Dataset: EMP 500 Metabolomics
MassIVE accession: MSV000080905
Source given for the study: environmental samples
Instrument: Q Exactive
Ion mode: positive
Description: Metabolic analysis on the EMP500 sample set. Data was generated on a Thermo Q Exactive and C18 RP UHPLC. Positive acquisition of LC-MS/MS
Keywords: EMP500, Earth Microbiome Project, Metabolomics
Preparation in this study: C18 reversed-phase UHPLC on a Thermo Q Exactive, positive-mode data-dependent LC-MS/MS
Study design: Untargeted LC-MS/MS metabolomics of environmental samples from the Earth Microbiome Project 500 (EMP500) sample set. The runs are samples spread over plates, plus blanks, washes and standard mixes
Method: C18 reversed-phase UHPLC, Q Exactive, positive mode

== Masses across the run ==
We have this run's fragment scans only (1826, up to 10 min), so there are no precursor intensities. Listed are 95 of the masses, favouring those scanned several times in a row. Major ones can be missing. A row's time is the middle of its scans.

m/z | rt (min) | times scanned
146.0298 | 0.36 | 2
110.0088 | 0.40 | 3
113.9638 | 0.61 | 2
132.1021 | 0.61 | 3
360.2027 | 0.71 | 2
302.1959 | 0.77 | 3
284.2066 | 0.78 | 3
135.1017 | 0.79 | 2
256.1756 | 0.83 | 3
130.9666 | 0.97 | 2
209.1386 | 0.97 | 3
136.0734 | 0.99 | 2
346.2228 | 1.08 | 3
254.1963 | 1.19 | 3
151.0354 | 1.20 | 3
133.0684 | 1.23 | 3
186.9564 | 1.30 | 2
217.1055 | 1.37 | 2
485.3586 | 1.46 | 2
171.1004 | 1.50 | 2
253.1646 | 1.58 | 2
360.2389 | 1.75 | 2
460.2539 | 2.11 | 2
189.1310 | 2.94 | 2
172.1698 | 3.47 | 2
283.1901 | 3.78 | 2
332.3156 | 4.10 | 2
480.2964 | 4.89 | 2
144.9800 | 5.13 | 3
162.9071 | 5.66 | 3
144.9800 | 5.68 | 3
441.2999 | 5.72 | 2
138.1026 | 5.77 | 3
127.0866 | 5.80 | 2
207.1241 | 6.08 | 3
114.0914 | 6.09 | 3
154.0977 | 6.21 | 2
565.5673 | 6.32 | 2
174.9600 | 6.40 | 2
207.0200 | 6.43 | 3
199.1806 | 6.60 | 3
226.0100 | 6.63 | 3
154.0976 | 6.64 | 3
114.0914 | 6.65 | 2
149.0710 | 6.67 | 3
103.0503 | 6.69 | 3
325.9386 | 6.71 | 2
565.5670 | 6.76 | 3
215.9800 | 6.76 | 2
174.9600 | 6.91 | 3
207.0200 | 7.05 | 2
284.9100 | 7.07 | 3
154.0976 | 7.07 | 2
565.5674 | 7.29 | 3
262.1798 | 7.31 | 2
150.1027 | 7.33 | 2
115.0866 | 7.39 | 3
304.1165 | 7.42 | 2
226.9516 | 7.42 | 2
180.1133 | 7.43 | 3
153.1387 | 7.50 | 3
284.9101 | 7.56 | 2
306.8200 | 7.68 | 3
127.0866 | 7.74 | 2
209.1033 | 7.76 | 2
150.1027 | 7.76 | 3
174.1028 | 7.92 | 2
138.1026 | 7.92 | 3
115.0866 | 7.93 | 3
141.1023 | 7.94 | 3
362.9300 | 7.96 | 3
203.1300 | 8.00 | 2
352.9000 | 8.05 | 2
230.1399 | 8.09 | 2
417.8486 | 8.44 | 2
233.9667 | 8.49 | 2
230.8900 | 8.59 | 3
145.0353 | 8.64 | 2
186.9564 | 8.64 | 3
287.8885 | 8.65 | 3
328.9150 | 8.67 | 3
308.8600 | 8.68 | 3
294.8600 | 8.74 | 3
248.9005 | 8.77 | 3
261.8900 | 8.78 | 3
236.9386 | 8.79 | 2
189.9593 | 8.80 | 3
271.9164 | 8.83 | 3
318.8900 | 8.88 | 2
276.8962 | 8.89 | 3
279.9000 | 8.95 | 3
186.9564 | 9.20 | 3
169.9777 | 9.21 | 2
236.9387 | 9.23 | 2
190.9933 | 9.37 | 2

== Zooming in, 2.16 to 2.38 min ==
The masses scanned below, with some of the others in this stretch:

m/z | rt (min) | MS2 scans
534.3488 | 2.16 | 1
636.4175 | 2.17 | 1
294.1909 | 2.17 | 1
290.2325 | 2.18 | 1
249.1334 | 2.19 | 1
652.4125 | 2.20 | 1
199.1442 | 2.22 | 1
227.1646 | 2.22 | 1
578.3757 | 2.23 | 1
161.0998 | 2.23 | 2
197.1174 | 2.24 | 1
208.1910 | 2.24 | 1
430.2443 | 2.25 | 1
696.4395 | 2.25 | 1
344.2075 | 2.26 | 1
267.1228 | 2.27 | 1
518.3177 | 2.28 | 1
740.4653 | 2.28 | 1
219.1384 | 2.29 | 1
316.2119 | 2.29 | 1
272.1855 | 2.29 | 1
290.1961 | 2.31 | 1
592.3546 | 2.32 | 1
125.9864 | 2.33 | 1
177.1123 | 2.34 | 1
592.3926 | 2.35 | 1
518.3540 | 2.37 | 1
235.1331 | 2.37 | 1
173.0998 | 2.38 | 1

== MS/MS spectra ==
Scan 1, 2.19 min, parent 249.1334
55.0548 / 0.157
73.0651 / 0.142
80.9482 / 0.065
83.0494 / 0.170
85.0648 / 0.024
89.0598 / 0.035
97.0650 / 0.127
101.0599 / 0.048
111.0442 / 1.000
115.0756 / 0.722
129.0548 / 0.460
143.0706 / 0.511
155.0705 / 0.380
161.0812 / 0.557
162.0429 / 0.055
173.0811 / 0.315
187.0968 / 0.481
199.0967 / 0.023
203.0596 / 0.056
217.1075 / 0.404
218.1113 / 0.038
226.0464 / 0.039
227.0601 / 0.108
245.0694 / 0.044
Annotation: Fragment formulas: 161.0812 C7H13O4+, 115.0756 C6H11O2+, 111.0442 C6H7O2+. Ion C11H21O6+, likely [M+H]+ of C11H20O6; structure open. (p = 0.98).
Candidates for C11H20O6 [M+H]+, with the chance of each:
  13% 6-O-[2-(2-hydroxyethoxy)ethyl] 1-O-methyl hexanedioate, COC(=O)CCCCC(=O)OCCOCCO (in silico)
  4% O=C(O)CCCCCC(=O)OCCOCCO (in silico)
  83% not listed

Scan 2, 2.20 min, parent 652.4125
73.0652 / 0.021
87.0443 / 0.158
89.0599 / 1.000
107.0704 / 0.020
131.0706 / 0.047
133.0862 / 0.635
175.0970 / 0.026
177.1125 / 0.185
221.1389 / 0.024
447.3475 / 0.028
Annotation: Fragment formulas: 133.0862 C6H13O3+, 89.0599 C4H9O2+. [M+NH4]+ of C28H58O15. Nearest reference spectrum HO-PEG14-OH, OCCOCCOCCOCCOCCOCCOCCOCCOCCOCCOCCOCCOCCOCCO; the fit is partial, so an isomer is as likely.

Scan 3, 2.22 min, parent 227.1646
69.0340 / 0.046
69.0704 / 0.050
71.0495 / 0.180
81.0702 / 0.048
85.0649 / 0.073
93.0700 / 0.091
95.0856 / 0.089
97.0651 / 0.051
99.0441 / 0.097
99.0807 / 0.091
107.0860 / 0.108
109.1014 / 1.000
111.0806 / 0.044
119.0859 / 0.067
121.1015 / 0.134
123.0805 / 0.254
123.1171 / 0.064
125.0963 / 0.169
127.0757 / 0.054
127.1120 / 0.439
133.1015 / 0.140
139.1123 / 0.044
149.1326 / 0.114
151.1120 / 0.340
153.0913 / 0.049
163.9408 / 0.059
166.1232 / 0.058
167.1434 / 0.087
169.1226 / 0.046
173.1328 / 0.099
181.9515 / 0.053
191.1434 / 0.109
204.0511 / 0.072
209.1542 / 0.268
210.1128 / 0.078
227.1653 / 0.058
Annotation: Fragment formulas: 209.1542 C13H21O2+, 151.1120 C10H15O+, 127.1120 C8H15O+, 109.1014 C8H13+. Composition C13H23O3+; not identified further. (p = 1.00)

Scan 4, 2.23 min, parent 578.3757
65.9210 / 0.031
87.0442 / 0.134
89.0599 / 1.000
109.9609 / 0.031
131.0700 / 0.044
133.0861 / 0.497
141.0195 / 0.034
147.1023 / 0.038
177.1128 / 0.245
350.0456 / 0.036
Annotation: Assigned product ions: 177.1128 C8H17O4+, 133.0861 C6H13O3+, 89.0599 C4H9O2+, 87.0442 C4H7O2+. Ion C25H56NO13+, likely [M+NH4]+ of C25H52O13; structure open. (p = 0.98) Likely class: Organooxygen compounds.

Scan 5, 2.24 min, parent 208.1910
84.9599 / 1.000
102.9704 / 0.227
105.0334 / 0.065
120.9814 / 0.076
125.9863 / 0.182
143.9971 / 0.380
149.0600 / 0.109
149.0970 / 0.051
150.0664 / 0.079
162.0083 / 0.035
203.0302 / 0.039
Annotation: Best ion formula, uncertain: C10H26NO3+. The call may need more than this one scan. Some main peaks are unassigned, so the spectrum may be mixed.

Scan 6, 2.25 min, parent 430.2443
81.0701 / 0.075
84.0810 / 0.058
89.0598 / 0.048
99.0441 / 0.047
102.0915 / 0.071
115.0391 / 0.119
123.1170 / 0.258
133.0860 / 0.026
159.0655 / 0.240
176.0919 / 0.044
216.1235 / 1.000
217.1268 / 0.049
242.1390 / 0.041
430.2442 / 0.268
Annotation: Assigned product ions: 216.1235 C10H18NO4+, 159.0655 C7H11O4+, 123.1170 C9H15+, 115.0391 C5H7O3+, 102.0915 C5H12NO+, 81.0701 C6H9+. [M+H]+ of C21H35NO8, probably COC(=O)CCC(=O)OCCN1C(C)(C)CC(OC(=O)CCC(=O)OC)CC1(C)C. (p = 0.78). Likely class: Carboxylic acids and derivatives.
Candidates for C21H35NO8 [M+H]+, with the chance of each:
  78% COC(=O)CCC(=O)OCCN1C(C)(C)CC(OC(=O)CCC(=O)OC)CC1(C)C
  22% not listed

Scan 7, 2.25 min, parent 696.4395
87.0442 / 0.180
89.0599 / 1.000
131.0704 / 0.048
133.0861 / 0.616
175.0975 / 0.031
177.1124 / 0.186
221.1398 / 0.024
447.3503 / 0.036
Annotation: Peaks explained: 177.1124 C8H17O4+, 133.0861 C6H13O3+, 131.0704 C6H11O3+, 89.0599 C4H9O2+, 87.0442 C4H7O2+. [M+NH4]+ of C30H62O16, probably HO-PEG15-OH, OCCOCCOCCOCCOCCOCCOCCOCCOCCOCCOCCOCCOCCOCCOCCO. (p = 0.89). Likely class: Organooxygen compounds.
Candidates for C30H62O16 [M+NH4]+, with the chance of each:
  89% HO-PEG15-OH, OCCOCCOCCOCCOCCOCCOCCOCCOCCOCCOCCOCCOCCOCCOCCO
  11% not listed

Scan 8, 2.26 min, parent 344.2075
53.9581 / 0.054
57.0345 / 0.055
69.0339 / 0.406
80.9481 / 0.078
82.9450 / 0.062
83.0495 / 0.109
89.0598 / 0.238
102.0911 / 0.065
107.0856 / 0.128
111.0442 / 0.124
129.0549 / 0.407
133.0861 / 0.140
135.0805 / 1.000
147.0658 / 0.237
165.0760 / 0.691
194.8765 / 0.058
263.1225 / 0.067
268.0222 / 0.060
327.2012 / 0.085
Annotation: Assigned product ions: 165.0760 C6H13O5+, 135.0805 C9H11O+. Best ion formula, uncertain: C17H30NO6+. (p = 0.64)

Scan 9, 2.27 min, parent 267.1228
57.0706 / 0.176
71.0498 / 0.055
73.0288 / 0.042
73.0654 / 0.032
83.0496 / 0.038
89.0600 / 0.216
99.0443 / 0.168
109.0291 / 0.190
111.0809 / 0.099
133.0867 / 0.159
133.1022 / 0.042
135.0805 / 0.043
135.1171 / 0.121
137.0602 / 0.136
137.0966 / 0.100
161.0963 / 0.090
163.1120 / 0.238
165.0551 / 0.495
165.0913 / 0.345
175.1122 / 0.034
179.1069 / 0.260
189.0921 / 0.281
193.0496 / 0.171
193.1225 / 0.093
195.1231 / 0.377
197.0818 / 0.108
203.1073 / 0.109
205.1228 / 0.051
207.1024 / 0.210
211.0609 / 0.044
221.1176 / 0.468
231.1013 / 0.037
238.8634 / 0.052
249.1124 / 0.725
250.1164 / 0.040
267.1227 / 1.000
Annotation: Composition C14H19O5+; not identified further. (p = 1.00)

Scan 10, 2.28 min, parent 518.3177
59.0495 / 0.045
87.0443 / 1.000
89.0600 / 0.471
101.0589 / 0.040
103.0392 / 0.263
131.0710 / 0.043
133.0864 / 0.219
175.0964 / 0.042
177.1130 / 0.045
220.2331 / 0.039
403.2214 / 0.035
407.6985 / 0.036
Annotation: Assigned product ions: 89.0600 C4H9O2+, 87.0443 C4H7O2+. Ion C22H48NO12+, likely [M+NH4]+ of C22H44O12; structure open. (p = 0.89). Likely class: Carboxylic acids and derivatives.
Candidates for C22H44O12 [M+NH4]+, with the chance of each:
  20% CCOC(=O)COCCOCCOCCOCCOCCOCCOCCOCCOCCO (in silico)
  3% COC(=O)CCOCCOCCOCCOCCOCCOCCOCCOCCOCCO
  77% not listed

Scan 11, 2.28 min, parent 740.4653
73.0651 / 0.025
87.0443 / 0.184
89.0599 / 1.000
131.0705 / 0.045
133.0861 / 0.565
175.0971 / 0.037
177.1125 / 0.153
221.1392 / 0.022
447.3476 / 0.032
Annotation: Fragment formulas: 133.0861 C6H13O3+, 89.0599 C4H9O2+, 87.0443 C4H7O2+. [M+NH4]+ of C32H66O17, probably HO-PEG16-OH, OCCOCCOCCOCCOCCOCCOCCOCCOCCOCCOCCOCCOCCOCCOCCOCCO. (p = 0.84). Likely class: Organooxygen compounds.
Candidates for C32H66O17 [M+NH4]+, with the chance of each:
  84% HO-PEG16-OH, OCCOCCOCCOCCOCCOCCOCCOCCOCCOCCOCCOCCOCCOCCOCCOCCO
  16% not listed

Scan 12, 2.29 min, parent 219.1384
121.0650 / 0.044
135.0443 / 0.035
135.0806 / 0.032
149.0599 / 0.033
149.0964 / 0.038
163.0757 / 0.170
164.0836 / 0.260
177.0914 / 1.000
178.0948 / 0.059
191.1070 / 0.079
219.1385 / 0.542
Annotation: Composition C14H19O2+; not identified further. (p = 0.99).
Candidates for C14H18O2 [M+H]+, with the chance of each:
  6% 2,2,7,7-tetramethyl-3,6-dihydrofuro[3,2-g][1]benzofuran, CC1(C)Cc2ccc3c(c2O1)OC(C)(C)C3
  5% 3,8-dimethyl-2,3,4,7,8,9-hexahydropyrano[2,3-g]chromene, CC1COc2cc3c(cc2C1)OCC(C)C3
  4% 2,2-dimethyl-7-(2-methylprop-2-enoxy)-3H-1-benzofuran, C=C(C)COc1cccc2c1OC(C)(C)C2
  85% not listed

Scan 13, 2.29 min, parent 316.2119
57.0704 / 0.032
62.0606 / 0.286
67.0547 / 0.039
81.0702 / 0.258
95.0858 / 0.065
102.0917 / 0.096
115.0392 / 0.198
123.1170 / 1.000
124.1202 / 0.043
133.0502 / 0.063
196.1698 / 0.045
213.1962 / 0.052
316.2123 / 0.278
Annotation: Assigned product ions: 123.1170 C9H15+, 115.0392 C5H7O3+, 81.0702 C6H9+, 62.0606 C2H8NO+. Ion C16H30NO5+, likely [M+H]+ of C16H29NO5; structure open. (p = 0.89). Likely class: Fatty Acyls.
Candidates for C16H29NO5 [M+H]+, with the chance of each:
  16% COC(=O)CCC(=O)OC1CC(C)(C)N(CCO)C(C)(C)C1 (in silico)
  6% COC(=O)CCC(=O)OCCN1C(C)(C)CC(O)CC1(C)C
  78% not listed

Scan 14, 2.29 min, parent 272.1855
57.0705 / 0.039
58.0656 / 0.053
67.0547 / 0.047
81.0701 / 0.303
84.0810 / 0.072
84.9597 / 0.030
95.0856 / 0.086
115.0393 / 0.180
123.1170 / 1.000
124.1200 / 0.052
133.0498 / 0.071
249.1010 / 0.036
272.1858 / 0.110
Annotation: Assigned product ions: 133.0498 C5H9O4+, 123.1170 C9H15+, 115.0393 C5H7O3+, 95.0856 C7H11+, 84.0810 C5H10N+, 81.0701 C6H9+. Composition C14H26NO4+; not identified further. (p = 1.00)

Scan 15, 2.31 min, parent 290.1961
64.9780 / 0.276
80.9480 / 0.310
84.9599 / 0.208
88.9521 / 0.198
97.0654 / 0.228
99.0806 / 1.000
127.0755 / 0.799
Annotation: Best ion formula, uncertain: C14H28NO5+. This ion alone may not settle the call. (p = 0.80)

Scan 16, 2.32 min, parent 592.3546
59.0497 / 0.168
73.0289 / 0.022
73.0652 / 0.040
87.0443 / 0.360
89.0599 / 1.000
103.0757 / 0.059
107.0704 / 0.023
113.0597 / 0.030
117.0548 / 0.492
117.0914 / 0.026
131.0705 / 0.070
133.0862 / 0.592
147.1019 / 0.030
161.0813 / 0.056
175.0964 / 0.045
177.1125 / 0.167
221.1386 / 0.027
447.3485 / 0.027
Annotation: Fragment formulas: 177.1125 C8H17O4+, 133.0862 C6H13O3+, 117.0548 C5H9O3+, 89.0599 C4H9O2+, 87.0443 C4H7O2+, 59.0497 C3H7O+. [M+NH4]+ of C25H50O14, probably COC(=O)COCCOCCOCCOCCOCCOCCOCCOCCOCCOCCOCCO. (p = 0.72). Likely class: Carboxylic acids and derivatives.
Candidates for C25H50O14 [M+NH4]+, with the chance of each:
  72% COC(=O)COCCOCCOCCOCCOCCOCCOCCOCCOCCOCCOCCO
  28% not listed

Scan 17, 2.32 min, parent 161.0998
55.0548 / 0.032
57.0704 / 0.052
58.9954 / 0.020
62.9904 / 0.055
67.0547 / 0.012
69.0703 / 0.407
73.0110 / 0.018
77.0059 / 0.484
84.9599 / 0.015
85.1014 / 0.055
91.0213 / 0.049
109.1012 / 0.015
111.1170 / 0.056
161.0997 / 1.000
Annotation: Fragment formulas: 111.1170 C8H15+, 77.0059 C2H5OS+, 69.0703 C5H9+. Ion C8H17OS+, likely [M+H]+ of C8H16OS; structure open. (p = 0.85).
Candidates for C8H16OS [M+H]+, with the chance of each:
  22% 1-sulfinyloctane, CCCCCCCC=S=O
  4% 3-butyl-1-oxido-2,3,4,5-tetrahydrothiophen-1-ium, CCCCC1CC[S+]([O-])C1
  4% 2,4,6-trimethylthiane 1-oxide, CC1CC(C)S(=O)C(C)C1
  70% not listed

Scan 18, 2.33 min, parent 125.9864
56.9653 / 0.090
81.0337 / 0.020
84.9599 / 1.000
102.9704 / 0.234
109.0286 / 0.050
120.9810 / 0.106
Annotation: Likely calcium adduct ion: CaC3H4NO2+. (p = 0.65)

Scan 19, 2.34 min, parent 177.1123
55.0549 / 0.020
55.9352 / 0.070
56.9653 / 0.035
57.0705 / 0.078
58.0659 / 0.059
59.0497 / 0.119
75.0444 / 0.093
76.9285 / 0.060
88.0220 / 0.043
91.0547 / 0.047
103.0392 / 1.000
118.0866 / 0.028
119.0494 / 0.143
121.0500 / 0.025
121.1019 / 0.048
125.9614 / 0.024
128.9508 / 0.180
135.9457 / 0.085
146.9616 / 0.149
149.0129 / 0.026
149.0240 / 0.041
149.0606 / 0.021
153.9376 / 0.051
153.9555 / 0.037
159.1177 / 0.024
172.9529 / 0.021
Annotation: Ion C8H17O4+, likely [M+H]+ of C8H16O4; structure open. (p = 0.93).
Candidates for C8H16O4 [M+H]+, with the chance of each:
  11% (2-butoxyethoxy)acetic acid, CCCCOCCOCC(=O)O
  10% butyl 2-(2-hydroxyethoxy)acetate, CCCCOC(=O)COCCO
  79% not listed

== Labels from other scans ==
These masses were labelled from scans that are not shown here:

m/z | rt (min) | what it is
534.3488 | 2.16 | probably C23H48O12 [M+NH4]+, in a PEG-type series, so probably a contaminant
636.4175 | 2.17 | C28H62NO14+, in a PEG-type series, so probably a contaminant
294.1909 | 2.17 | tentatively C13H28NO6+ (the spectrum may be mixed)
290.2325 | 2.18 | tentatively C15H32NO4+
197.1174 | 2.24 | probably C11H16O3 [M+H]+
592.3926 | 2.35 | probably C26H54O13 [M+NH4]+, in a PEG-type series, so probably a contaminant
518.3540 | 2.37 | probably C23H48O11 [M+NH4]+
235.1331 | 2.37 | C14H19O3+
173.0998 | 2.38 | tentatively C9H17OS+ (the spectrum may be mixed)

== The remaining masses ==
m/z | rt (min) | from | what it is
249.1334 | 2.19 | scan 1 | probably C11H20O6 [M+H]+
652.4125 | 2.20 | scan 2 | tentatively HO-PEG14-OH or an isomer, C28H58O15 [M+NH4]+, usually a lab contaminant
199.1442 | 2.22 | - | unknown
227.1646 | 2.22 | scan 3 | C13H23O3+
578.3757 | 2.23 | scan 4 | probably C25H52O13 [M+NH4]+, in a PEG-type series, so probably a contaminant
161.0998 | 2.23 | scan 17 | probably C8H16OS [M+H]+
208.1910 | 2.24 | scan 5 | tentatively C10H26NO3+ (the spectrum may be mixed)
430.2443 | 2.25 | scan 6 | likely COC(=O)CCC(=O)OCCN1C(C)(C)CC(OC(=O)CCC(=O)OC)CC1(C)C, C21H35NO8 [M+H]+, usually a lab contaminant
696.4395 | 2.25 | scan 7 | likely HO-PEG15-OH, C30H62O16 [M+NH4]+, usually a lab contaminant
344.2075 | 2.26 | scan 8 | tentatively C17H30NO6+
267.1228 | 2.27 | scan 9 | C14H19O5+
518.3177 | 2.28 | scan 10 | probably C22H44O12 [M+NH4]+
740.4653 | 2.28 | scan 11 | likely HO-PEG16-OH, C32H66O17 [M+NH4]+, usually a lab contaminant
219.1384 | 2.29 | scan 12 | C14H19O2+
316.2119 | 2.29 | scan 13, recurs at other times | probably C16H29NO5 [M+H]+ (perhaps background, or a peak's tail)
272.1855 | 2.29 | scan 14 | C14H26NO4+
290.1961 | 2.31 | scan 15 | tentatively C14H28NO5+
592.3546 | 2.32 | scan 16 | likely COC(=O)COCCOCCOCCOCCOCCOCCOCCOCCOCCOCCOCCO, C25H50O14 [M+NH4]+, usually a lab contaminant
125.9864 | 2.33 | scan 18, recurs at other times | probably a calcium adduct ion (perhaps background, or a peak's tail)
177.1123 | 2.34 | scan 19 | probably C8H16O4 [M+H]+